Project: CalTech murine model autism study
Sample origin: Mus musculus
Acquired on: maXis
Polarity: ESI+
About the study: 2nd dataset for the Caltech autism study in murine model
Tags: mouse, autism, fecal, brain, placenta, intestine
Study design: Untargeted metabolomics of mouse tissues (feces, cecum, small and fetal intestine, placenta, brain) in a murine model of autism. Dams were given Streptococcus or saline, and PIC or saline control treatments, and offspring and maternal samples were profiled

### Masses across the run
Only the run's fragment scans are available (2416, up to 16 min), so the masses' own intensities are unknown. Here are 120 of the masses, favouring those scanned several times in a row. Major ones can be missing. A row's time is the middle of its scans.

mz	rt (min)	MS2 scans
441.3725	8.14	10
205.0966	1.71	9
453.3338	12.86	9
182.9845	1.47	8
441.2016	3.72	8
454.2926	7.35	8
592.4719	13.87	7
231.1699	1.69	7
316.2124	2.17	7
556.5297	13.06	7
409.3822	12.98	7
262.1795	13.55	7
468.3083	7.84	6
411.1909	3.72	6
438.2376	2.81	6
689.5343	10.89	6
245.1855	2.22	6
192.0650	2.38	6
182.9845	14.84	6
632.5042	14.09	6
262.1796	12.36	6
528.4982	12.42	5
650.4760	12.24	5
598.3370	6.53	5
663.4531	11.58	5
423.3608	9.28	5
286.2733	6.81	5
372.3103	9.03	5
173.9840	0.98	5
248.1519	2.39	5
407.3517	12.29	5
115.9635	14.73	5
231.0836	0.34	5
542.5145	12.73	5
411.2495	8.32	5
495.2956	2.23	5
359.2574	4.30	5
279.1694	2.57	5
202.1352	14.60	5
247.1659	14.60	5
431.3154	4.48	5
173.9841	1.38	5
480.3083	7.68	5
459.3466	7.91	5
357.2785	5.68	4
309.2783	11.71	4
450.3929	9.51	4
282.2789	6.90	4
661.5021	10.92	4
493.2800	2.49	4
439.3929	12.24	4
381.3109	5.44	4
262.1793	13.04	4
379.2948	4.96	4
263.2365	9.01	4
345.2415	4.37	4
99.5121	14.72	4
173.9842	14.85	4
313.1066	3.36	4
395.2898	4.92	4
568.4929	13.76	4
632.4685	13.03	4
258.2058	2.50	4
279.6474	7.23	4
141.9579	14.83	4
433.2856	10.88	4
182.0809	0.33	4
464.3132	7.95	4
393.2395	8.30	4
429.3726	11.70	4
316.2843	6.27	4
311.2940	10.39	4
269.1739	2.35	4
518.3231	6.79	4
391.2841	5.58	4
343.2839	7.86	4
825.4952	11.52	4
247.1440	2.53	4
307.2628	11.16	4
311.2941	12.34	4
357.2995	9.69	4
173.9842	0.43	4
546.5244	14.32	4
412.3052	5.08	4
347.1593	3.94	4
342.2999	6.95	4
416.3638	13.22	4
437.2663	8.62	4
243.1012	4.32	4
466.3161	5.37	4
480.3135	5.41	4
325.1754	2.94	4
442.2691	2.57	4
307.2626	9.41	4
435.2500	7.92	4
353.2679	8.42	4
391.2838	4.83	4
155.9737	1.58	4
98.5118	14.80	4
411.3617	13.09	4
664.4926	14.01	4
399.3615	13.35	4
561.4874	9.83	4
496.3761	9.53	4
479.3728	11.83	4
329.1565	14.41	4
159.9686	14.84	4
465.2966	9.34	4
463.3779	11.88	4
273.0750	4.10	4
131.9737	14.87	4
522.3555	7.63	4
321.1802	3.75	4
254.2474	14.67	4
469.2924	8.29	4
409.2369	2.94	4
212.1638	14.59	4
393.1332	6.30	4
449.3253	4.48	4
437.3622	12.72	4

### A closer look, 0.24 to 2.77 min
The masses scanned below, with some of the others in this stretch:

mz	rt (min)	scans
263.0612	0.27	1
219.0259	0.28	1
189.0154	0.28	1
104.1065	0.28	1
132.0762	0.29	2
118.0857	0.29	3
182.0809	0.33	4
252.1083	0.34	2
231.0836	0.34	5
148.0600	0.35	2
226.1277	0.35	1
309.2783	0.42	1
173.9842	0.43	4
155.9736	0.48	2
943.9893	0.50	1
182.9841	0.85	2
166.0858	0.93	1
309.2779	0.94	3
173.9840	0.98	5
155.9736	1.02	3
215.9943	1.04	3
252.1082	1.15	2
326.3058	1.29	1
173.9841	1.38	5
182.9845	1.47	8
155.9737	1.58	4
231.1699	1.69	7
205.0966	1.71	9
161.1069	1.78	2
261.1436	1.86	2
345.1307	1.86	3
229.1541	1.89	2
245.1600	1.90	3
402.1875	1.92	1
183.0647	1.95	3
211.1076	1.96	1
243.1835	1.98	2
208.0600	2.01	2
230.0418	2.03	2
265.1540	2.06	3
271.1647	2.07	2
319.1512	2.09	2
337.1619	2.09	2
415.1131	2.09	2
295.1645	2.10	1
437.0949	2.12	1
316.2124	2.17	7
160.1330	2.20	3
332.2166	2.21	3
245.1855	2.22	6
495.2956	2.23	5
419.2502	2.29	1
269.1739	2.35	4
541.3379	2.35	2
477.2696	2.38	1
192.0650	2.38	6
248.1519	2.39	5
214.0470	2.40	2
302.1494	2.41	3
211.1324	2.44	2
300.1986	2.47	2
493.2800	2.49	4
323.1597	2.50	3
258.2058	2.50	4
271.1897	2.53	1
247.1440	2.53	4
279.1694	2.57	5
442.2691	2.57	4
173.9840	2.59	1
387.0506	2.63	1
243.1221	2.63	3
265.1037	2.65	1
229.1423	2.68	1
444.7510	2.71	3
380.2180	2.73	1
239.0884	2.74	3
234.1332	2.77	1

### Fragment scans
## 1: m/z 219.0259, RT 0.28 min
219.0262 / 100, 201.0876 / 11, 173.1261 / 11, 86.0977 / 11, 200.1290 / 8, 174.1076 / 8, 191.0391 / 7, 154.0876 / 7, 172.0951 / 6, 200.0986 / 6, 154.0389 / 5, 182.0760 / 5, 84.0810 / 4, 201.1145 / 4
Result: Reads as inorganic or metal-containing ion. This scan alone may not settle the call.

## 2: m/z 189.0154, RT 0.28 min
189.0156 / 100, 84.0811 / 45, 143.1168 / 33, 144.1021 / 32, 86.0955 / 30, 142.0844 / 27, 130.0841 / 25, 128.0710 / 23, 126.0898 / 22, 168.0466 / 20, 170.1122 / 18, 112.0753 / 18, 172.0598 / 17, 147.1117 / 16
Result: Unknown.

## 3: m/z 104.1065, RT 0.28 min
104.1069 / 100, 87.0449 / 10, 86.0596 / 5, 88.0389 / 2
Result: Tentative composition C5H14NO+. This scan alone may not settle the call.

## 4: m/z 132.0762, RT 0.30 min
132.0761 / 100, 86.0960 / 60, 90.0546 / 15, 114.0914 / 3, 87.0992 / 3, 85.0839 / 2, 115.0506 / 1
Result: Tentative composition C4H10N3O2+.

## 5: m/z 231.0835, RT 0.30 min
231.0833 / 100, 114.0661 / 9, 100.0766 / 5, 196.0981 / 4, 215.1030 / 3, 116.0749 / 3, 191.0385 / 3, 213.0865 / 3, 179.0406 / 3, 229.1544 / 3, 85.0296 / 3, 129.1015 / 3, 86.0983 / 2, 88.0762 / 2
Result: By mass alone: 114.0661 C4H8N3O+.

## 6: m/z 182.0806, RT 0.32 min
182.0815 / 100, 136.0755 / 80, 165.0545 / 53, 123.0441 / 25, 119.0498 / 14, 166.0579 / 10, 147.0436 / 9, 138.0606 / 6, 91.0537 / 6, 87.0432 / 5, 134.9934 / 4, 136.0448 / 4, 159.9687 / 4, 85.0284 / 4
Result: C9H11NO3, [M+H]+: Tyrosine or an isomer (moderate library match). Oc1ccc(CC(N)C(=O)O)cc1.
Fragment ions:
- 182.0815 precursor
- 165.0545 C9H9O3+ (NH3 lost)
- 147.0436 C9H7O2+ (H2O + NH3 lost)
- 136.0755 C8H10NO+ (CH2O2 lost)
- 123.0441 C7H7O2+ (C2H5NO lost)
- 119.0498 C8H7O+ (CH5NO2 lost)
- 91.0537 C7H7+ (C2H5NO3 lost)

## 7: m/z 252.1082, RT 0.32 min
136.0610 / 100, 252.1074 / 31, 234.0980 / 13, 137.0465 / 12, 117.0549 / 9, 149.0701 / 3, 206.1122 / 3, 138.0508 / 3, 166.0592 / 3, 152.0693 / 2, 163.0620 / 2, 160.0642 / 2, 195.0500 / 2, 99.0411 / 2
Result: Likely formula C10H13N5O3 ([M+H]+, ion C10H14N5O3+).
Fragment ions:
- 252.1074 precursor
- 234.0980 C10H12N5O2+ (H2O lost)
- 137.0465 C7H7NO2+•
- 136.0610 C5H6N5+
- 117.0549 C5H9O3+
Candidates for C10H13N5O3 [M+H]+, with the chance of each:
- cordycepin, Nc1ncnc2c1ncn2C1OC(CO)CC1O (0.17)
- Deoxyadenosine, Nc1ncnc2c1ncn2C1CC(O)C(CO)O1 (0.03)
- something else (0.80)

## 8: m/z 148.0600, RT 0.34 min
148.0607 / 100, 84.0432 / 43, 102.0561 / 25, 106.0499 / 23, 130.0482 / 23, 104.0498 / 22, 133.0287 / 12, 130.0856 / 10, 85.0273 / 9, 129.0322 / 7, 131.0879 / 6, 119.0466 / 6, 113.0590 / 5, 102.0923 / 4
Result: Composition C5H10NO4+; not identified further. This scan alone may not settle the call.

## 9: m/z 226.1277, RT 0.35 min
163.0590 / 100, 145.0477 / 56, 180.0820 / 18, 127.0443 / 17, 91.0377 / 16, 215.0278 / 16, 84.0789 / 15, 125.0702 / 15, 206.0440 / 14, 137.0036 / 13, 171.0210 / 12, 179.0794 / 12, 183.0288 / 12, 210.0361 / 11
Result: Tentatively Eleutheroside C, CCOC1OC(CO)C(O)C(O)C1O or a related isomer (C8H16O6, [M+NH4]+).

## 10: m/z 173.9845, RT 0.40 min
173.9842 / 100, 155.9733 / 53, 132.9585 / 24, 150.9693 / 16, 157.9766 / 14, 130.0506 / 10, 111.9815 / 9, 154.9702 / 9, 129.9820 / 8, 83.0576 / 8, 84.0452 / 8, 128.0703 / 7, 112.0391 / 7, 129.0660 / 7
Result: Tentative composition C5H4NO4S+. This scan alone may not settle the call.

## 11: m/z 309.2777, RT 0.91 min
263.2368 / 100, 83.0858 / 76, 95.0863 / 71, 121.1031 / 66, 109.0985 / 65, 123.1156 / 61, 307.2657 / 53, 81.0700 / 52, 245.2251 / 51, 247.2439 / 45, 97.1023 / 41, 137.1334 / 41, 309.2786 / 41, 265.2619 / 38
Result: Composition C20H37O2+; not identified further.

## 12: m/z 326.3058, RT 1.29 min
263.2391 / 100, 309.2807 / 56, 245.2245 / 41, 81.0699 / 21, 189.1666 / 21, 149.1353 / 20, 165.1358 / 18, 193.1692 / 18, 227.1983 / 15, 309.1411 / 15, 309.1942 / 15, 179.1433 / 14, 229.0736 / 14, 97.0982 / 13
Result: By mass alone: 81.0699 C6H9+.

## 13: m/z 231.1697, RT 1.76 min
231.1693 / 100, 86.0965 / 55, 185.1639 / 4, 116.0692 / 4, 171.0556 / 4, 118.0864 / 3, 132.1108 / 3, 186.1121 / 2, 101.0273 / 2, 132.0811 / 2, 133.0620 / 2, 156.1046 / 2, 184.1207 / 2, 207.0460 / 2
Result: Likely formula C11H22N2O3 ([M+H]+, ion C11H23N2O3+).
Fragment ions:
- 231.1693 precursor
- 186.1121 C9H16NO3+ (C2H7N lost)
- 185.1639 C10H21N2O+ (CH2O2 lost)
- 132.0811 C9H10N+
- 118.0864 C5H12NO2+
- 86.0965 C5H12N+

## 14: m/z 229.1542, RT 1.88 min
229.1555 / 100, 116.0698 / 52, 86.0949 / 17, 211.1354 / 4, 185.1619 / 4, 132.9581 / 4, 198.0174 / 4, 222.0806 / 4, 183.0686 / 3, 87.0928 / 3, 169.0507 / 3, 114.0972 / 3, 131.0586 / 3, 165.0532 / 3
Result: Likely formula C11H20N2O3 ([M+H]+, ion C11H21N2O3+). Class: Carboxylic acids and derivatives.
Fragment ions:
- 229.1555 precursor
- 116.0698 C5H10NO2+
Candidates for C11H20N2O3 [M+H]+, with the chance of each:
- H-Ile-Pro-OH, CCC(C)C(N)C(=O)N1CCCC1C(=O)O (0.14)
- Leucylproline, CC(C)CC(N)C(=O)N1CCCC1C(=O)O (0.04)
- something else (0.82)

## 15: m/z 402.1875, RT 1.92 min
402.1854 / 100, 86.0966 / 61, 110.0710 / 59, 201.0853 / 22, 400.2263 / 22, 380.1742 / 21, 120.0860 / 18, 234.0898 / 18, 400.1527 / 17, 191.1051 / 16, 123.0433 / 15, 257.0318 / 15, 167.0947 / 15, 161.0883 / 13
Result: By mass alone: 110.0710 C5H8N3+, 86.0966 C5H12N+. Possible markers: 110.0710 (histidine immonium), 86.0966 (leucine or isoleucine immonium).

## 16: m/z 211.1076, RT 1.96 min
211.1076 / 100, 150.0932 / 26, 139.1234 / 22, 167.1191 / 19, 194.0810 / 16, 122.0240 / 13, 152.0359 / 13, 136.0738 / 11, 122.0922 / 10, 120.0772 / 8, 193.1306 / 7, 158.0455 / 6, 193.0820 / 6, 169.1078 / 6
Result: Tentative composition C10H15N2O3+.

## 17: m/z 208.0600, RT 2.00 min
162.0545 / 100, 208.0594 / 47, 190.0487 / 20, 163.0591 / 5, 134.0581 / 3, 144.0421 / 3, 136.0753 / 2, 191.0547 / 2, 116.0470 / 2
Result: Likely formula C10H9NO4 ([M+H]+, ion C10H10NO4+).
Fragment ions:
- 208.0594 precursor
- 190.0487 C10H8NO3+ (H2O lost)
- 162.0545 C9H8NO2+ (CH2O2 lost)
Candidates for C10H9NO4 [M+H]+, with the chance of each:
- 2-(6-hydroxy-2-oxo-1,3-dihydroindol-3-yl)acetic acid, O=C(O)CC1C(=O)Nc2cc(O)ccc21 (0.08)
- 2-(7-hydroxy-2-oxo-1,3-dihydroindol-3-yl)acetic acid, O=C(O)CC1C(=O)Nc2c(O)cccc21 (0.07)
- 2-(5-hydroxy-2-oxo-1,3-dihydroindol-3-yl)acetic acid, O=C(O)CC1C(=O)Nc2ccc(O)cc21 (in silico) (0.05)
- something else (0.80)

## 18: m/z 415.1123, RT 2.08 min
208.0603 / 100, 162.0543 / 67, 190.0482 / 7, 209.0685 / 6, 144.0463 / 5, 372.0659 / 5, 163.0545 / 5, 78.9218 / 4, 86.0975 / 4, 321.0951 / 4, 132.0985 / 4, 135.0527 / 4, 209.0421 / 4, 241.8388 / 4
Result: Elutes with scan 17, and together they fit one molecule, C10H9NO4, as [M+H]+ there and [2M+H]+ here. The ion is then C20H19N2O8+.
Fragment ions:
- 321.0951 C16H17O7+ (C4H2N2O lost)
- 208.0603 C10H10NO4+
- 163.0545 C13H7+
- 162.0543 C9H8NO2+

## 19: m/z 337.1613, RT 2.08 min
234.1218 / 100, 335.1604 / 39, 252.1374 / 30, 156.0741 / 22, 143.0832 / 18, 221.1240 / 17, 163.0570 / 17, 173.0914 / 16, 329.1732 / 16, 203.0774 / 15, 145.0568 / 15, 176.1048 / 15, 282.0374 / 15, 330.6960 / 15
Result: By mass alone: 173.0914 C7H13N2O3+.

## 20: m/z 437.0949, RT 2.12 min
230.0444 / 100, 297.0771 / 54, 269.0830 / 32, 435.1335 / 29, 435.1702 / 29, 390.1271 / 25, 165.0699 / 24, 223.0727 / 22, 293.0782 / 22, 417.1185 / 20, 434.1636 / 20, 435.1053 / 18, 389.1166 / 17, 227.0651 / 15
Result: Composition C20H18N2NaO8+; not identified further. This ion alone may not settle the call.

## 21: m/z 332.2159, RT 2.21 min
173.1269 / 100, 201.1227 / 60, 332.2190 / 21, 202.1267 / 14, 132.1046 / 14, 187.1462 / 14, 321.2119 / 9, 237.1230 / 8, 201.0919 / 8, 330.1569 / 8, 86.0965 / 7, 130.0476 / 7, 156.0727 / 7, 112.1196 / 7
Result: By mass alone: 86.0965 C5H12N+.

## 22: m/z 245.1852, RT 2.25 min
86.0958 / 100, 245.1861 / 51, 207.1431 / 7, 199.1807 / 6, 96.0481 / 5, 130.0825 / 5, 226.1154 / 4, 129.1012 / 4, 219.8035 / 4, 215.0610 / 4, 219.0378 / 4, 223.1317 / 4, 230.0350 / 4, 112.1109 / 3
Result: Likely formula C12H24N2O3 ([M+H]+, ion C12H25N2O3+).
Fragment ions:
- 245.1861 precursor
- 199.1807 C11H23N2O+ (CH2O2 lost)
- 129.1012 C6H13N2O+
- 86.0958 C5H12N+
Candidates for C12H24N2O3 [M+H]+, with the chance of each:
- Leucylleucine, CC(C)CC(N)C(=O)NC(CC(C)C)C(=O)O (0.16)
- H-Leu-Ile-OH, CCC(C)C(NC(=O)C(N)CC(C)C)C(=O)O (0.08)
- H-Ile-Leu-OH, CCC(C)C(N)C(=O)NC(CC(C)C)C(=O)O (0.04)
- something else (0.72)

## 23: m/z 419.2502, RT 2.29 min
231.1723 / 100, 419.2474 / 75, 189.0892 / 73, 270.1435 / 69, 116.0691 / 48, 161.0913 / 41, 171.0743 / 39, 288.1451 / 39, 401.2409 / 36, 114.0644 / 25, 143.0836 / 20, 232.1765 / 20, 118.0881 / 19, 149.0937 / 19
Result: By mass alone: 161.0913 C6H13N2O3+. Ranked ion formulas (unconfirmed): C19H31N8O3+ 0.08.

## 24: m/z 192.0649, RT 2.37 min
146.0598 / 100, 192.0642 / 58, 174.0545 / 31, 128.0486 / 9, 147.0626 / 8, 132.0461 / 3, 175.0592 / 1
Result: Composition C10H10NO3+; not identified further. Class: Indoles and derivatives.
Fragment ions:
- 192.0642 precursor
- 174.0545 C10H8NO2+ (H2O lost)
- 146.0598 C9H8NO+ (CH2O2 lost)
- 128.0486 C9H6N+ (CH2O2 + H2O lost)

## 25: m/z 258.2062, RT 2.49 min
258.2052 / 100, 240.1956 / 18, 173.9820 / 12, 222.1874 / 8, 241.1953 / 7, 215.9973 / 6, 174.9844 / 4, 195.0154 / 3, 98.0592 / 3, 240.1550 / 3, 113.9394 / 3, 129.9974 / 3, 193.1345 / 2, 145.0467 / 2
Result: Tentative composition C14H28NO3+.

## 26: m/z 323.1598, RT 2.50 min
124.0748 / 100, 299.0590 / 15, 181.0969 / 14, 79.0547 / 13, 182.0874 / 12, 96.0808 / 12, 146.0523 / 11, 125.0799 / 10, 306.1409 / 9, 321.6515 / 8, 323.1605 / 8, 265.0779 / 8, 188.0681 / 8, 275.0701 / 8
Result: Tentative composition C16H23N2O5+.
Fragment ions:
- 323.1605 precursor
- 181.0969 C9H13N2O2+
- 124.0748 C7H10NO+
- 96.0808 C6H10N+
- 79.0547 C6H7+

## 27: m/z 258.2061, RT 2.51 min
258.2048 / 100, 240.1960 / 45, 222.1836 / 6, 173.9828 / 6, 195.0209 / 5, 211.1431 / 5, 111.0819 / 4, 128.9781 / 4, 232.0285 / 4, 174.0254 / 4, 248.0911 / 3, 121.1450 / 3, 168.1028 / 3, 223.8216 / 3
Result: Likely formula C14H27NO3 ([M+H]+, ion C14H28NO3+).
Fragment ions:
- 258.2048 precursor
- 240.1960 C14H26NO2+ (H2O lost)

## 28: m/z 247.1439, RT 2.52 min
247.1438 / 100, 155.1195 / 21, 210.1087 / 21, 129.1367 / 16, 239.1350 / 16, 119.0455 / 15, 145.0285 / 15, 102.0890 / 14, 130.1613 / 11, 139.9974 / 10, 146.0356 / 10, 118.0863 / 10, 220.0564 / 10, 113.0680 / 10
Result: Not annotated.

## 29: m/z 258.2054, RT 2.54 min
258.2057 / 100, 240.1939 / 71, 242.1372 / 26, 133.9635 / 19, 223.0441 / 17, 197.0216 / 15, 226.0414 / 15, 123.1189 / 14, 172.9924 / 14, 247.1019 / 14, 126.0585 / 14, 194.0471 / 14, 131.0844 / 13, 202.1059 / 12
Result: Composition C14H28NO3+; not identified further. This scan alone may not settle the call. Some main peaks are unassigned, so the spectrum may be mixed.

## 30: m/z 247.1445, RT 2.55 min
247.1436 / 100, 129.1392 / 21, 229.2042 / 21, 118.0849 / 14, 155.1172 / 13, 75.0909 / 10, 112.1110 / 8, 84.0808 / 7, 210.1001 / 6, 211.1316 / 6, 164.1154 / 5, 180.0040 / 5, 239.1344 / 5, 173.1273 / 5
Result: By mass alone: 84.0808 C5H10N+, 75.0909 C3H11N2+. Possible markers: 84.0808 (lysine or pipecolate immonium).

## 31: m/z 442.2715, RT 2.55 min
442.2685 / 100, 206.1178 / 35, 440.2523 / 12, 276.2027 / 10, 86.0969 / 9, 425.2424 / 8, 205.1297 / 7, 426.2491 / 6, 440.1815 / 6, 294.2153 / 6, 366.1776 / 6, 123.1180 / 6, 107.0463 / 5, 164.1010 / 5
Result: Tentative composition C25H36N3O4+. This scan alone may not settle the call.

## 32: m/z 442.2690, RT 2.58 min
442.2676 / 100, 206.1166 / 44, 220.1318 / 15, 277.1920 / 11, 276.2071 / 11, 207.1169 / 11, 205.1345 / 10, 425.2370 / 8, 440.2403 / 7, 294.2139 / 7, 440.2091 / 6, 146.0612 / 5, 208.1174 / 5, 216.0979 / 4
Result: Tentative composition C25H36N3O4+.
Fragment ions:
- 442.2676 precursor
- 276.2071 C16H26N3O+
- 220.1318 C13H18NO2+
- 216.0979 C8H14N3O4+
- 207.1169 C16H15+
- 206.1166 C12H16NO2+

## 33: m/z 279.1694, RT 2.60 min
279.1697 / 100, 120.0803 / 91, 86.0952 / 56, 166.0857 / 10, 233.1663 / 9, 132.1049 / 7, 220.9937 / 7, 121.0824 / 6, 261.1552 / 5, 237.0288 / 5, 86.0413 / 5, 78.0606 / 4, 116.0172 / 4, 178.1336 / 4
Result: Likely formula C15H22N2O3 ([M+H]+, ion C15H23N2O3+). Class: Carboxylic acids and derivatives. This scan alone may not settle the call.
Fragment ions:
- 279.1697 precursor
- 166.0857 C9H12NO2+
- 120.0803 C8H10N+
- 86.0952 C5H12N+
Candidates for C15H22N2O3 [M+H]+, with the chance of each:
- H-Leu-Phe-OH, CC(C)CC(N)C(=O)NC(Cc1ccccc1)C(=O)O (0.12)
- H-Ile-Phe, CCC(C)C(N)C(=O)NC(Cc1ccccc1)C(=O)O (0.03)
- something else (0.85)

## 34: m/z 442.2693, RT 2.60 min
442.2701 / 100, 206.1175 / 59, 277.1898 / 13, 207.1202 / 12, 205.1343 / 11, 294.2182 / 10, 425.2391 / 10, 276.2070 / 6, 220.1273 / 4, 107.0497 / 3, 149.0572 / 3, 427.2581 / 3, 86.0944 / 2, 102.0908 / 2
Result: Likely formula C25H35N3O4 ([M+H]+, ion C25H36N3O4+). Class: Phenols.
Fragment ions:
- 442.2701 precursor
- 294.2182 C18H30O3+•
- 277.1898 C16H25N2O2+
- 276.2070 C16H26N3O+
- 206.1175 C12H16NO2+
- 107.0497 C7H7O+
Candidates for C25H35N3O4 [M+H]+, with the chance of each:
- NCCCCN(CCCNC(=O)CCc1ccc(O)cc1)C(=O)CCc1ccc(O)cc1 (in silico) (0.11)
- O=C(CCc1ccc(O)cc1)NCCCCNCCCNC(=O)CCc1ccc(O)cc1 (in silico) (0.05)
- something else (0.84)

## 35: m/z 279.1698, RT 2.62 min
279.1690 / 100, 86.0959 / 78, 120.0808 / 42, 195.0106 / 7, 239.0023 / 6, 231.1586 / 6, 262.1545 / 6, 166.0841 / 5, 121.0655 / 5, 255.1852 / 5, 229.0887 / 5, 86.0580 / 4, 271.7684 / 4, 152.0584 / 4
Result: Likely formula C15H22N2O3 ([M+H]+, ion C15H23N2O3+). Class: Carboxylic acids and derivatives.
Fragment ions:
- 279.1690 precursor
- 120.0808 C8H10N+
- 86.0959 C5H12N+
Candidates for C15H22N2O3 [M+H]+, with the chance of each:
- H-Leu-Phe-OH, CC(C)CC(N)C(=O)NC(Cc1ccccc1)C(=O)O (0.14)
- H-Ile-Phe, CCC(C)C(N)C(=O)NC(Cc1ccccc1)C(=O)O (0.03)
- something else (0.83)

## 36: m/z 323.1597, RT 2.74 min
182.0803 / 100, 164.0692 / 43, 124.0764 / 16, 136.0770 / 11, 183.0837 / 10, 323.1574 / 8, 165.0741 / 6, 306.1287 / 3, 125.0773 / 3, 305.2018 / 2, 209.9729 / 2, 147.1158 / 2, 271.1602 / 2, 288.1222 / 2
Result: Tentative composition C16H23N2O5+. This spectrum alone may not be enough to confirm it.
Fragment ions:
- 323.1574 precursor
- 182.0803 C9H12NO3+
- 124.0764 C7H10NO+

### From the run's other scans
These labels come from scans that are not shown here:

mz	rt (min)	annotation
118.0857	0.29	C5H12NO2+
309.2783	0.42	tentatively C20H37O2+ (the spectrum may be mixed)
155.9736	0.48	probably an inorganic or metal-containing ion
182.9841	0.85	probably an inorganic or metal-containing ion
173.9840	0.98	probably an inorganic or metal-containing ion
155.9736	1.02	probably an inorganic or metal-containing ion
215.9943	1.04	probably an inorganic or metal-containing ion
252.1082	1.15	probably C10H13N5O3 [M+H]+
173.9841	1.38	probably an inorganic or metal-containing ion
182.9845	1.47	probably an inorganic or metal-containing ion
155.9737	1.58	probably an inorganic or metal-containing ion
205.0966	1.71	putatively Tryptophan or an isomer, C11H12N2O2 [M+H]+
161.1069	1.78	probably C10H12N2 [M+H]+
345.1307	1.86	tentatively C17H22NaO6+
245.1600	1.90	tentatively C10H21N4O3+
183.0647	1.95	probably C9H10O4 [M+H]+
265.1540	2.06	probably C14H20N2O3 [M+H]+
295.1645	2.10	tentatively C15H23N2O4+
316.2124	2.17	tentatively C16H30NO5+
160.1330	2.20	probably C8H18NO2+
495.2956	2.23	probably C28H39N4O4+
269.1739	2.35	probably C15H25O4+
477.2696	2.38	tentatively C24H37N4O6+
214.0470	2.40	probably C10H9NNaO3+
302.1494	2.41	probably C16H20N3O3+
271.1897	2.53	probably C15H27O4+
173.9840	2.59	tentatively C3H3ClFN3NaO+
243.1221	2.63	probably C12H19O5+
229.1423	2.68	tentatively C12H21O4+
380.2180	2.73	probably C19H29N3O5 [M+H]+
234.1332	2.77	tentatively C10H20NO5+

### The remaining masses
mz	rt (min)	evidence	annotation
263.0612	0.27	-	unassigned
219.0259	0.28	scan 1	probably an inorganic or metal-containing ion
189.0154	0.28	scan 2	unassigned
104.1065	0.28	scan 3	tentatively C5H14NO+
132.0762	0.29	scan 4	tentatively C4H10N3O2+
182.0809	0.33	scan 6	tentatively Tyrosine or an isomer, C9H11NO3 [M+H]+
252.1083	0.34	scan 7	probably C10H13N5O3 [M+H]+
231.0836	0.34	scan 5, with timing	probably [M+Na]+ of the molecule that gives 226.1277 (tentatively Eleutheroside C or an isomer)
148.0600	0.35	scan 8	probably C5H10NO4+
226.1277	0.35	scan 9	tentatively Eleutheroside C or an isomer, C8H16O6 [M+NH4]+
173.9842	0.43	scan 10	tentatively C5H4NO4S+
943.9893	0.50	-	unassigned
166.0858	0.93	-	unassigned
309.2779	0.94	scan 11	probably C20H37O2+
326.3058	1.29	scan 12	unassigned
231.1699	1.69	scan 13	probably C11H22N2O3 [M+H]+
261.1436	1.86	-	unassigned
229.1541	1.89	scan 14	probably C11H20N2O3 [M+H]+
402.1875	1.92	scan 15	unassigned
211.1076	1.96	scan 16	tentatively C10H15N2O3+
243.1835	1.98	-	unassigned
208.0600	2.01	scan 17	probably C10H9NO4 [M+H]+
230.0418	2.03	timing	probably [M+Na]+ of the molecule that gives 208.0600 (C10H9NO4)
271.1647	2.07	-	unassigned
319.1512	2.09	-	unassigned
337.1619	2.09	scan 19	unassigned
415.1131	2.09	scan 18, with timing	probably [2M+H]+ of the molecule that gives 208.0600 (C10H9NO4)
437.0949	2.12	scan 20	probably C20H18N2NaO8+
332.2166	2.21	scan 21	unassigned
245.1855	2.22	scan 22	probably C12H24N2O3 [M+H]+
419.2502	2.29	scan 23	unassigned
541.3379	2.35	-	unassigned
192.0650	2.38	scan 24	C10H10NO3+
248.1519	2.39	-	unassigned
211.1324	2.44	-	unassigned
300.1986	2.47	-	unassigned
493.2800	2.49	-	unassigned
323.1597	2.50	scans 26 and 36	tentatively C16H23N2O5+
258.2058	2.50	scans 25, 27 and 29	probably C14H27NO3 [M+H]+
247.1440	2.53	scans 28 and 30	unassigned
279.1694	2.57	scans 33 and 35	probably C15H22N2O3 [M+H]+
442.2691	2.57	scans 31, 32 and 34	probably C25H35N3O4 [M+H]+
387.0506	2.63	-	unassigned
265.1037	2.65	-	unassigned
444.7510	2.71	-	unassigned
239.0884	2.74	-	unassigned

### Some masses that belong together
- At 0.35 min, 2 masses probably come from one molecule, tentatively Eleutheroside C or an isomer (C8H16O6): 226.1277 [M+NH4]+ and 231.0836 [M+Na]+.
- At 2.01 min, 3 masses probably come from one molecule, C10H9NO4: 208.0600 [M+H]+, 230.0418 [M+Na]+ and 415.1131 [2M+H]+.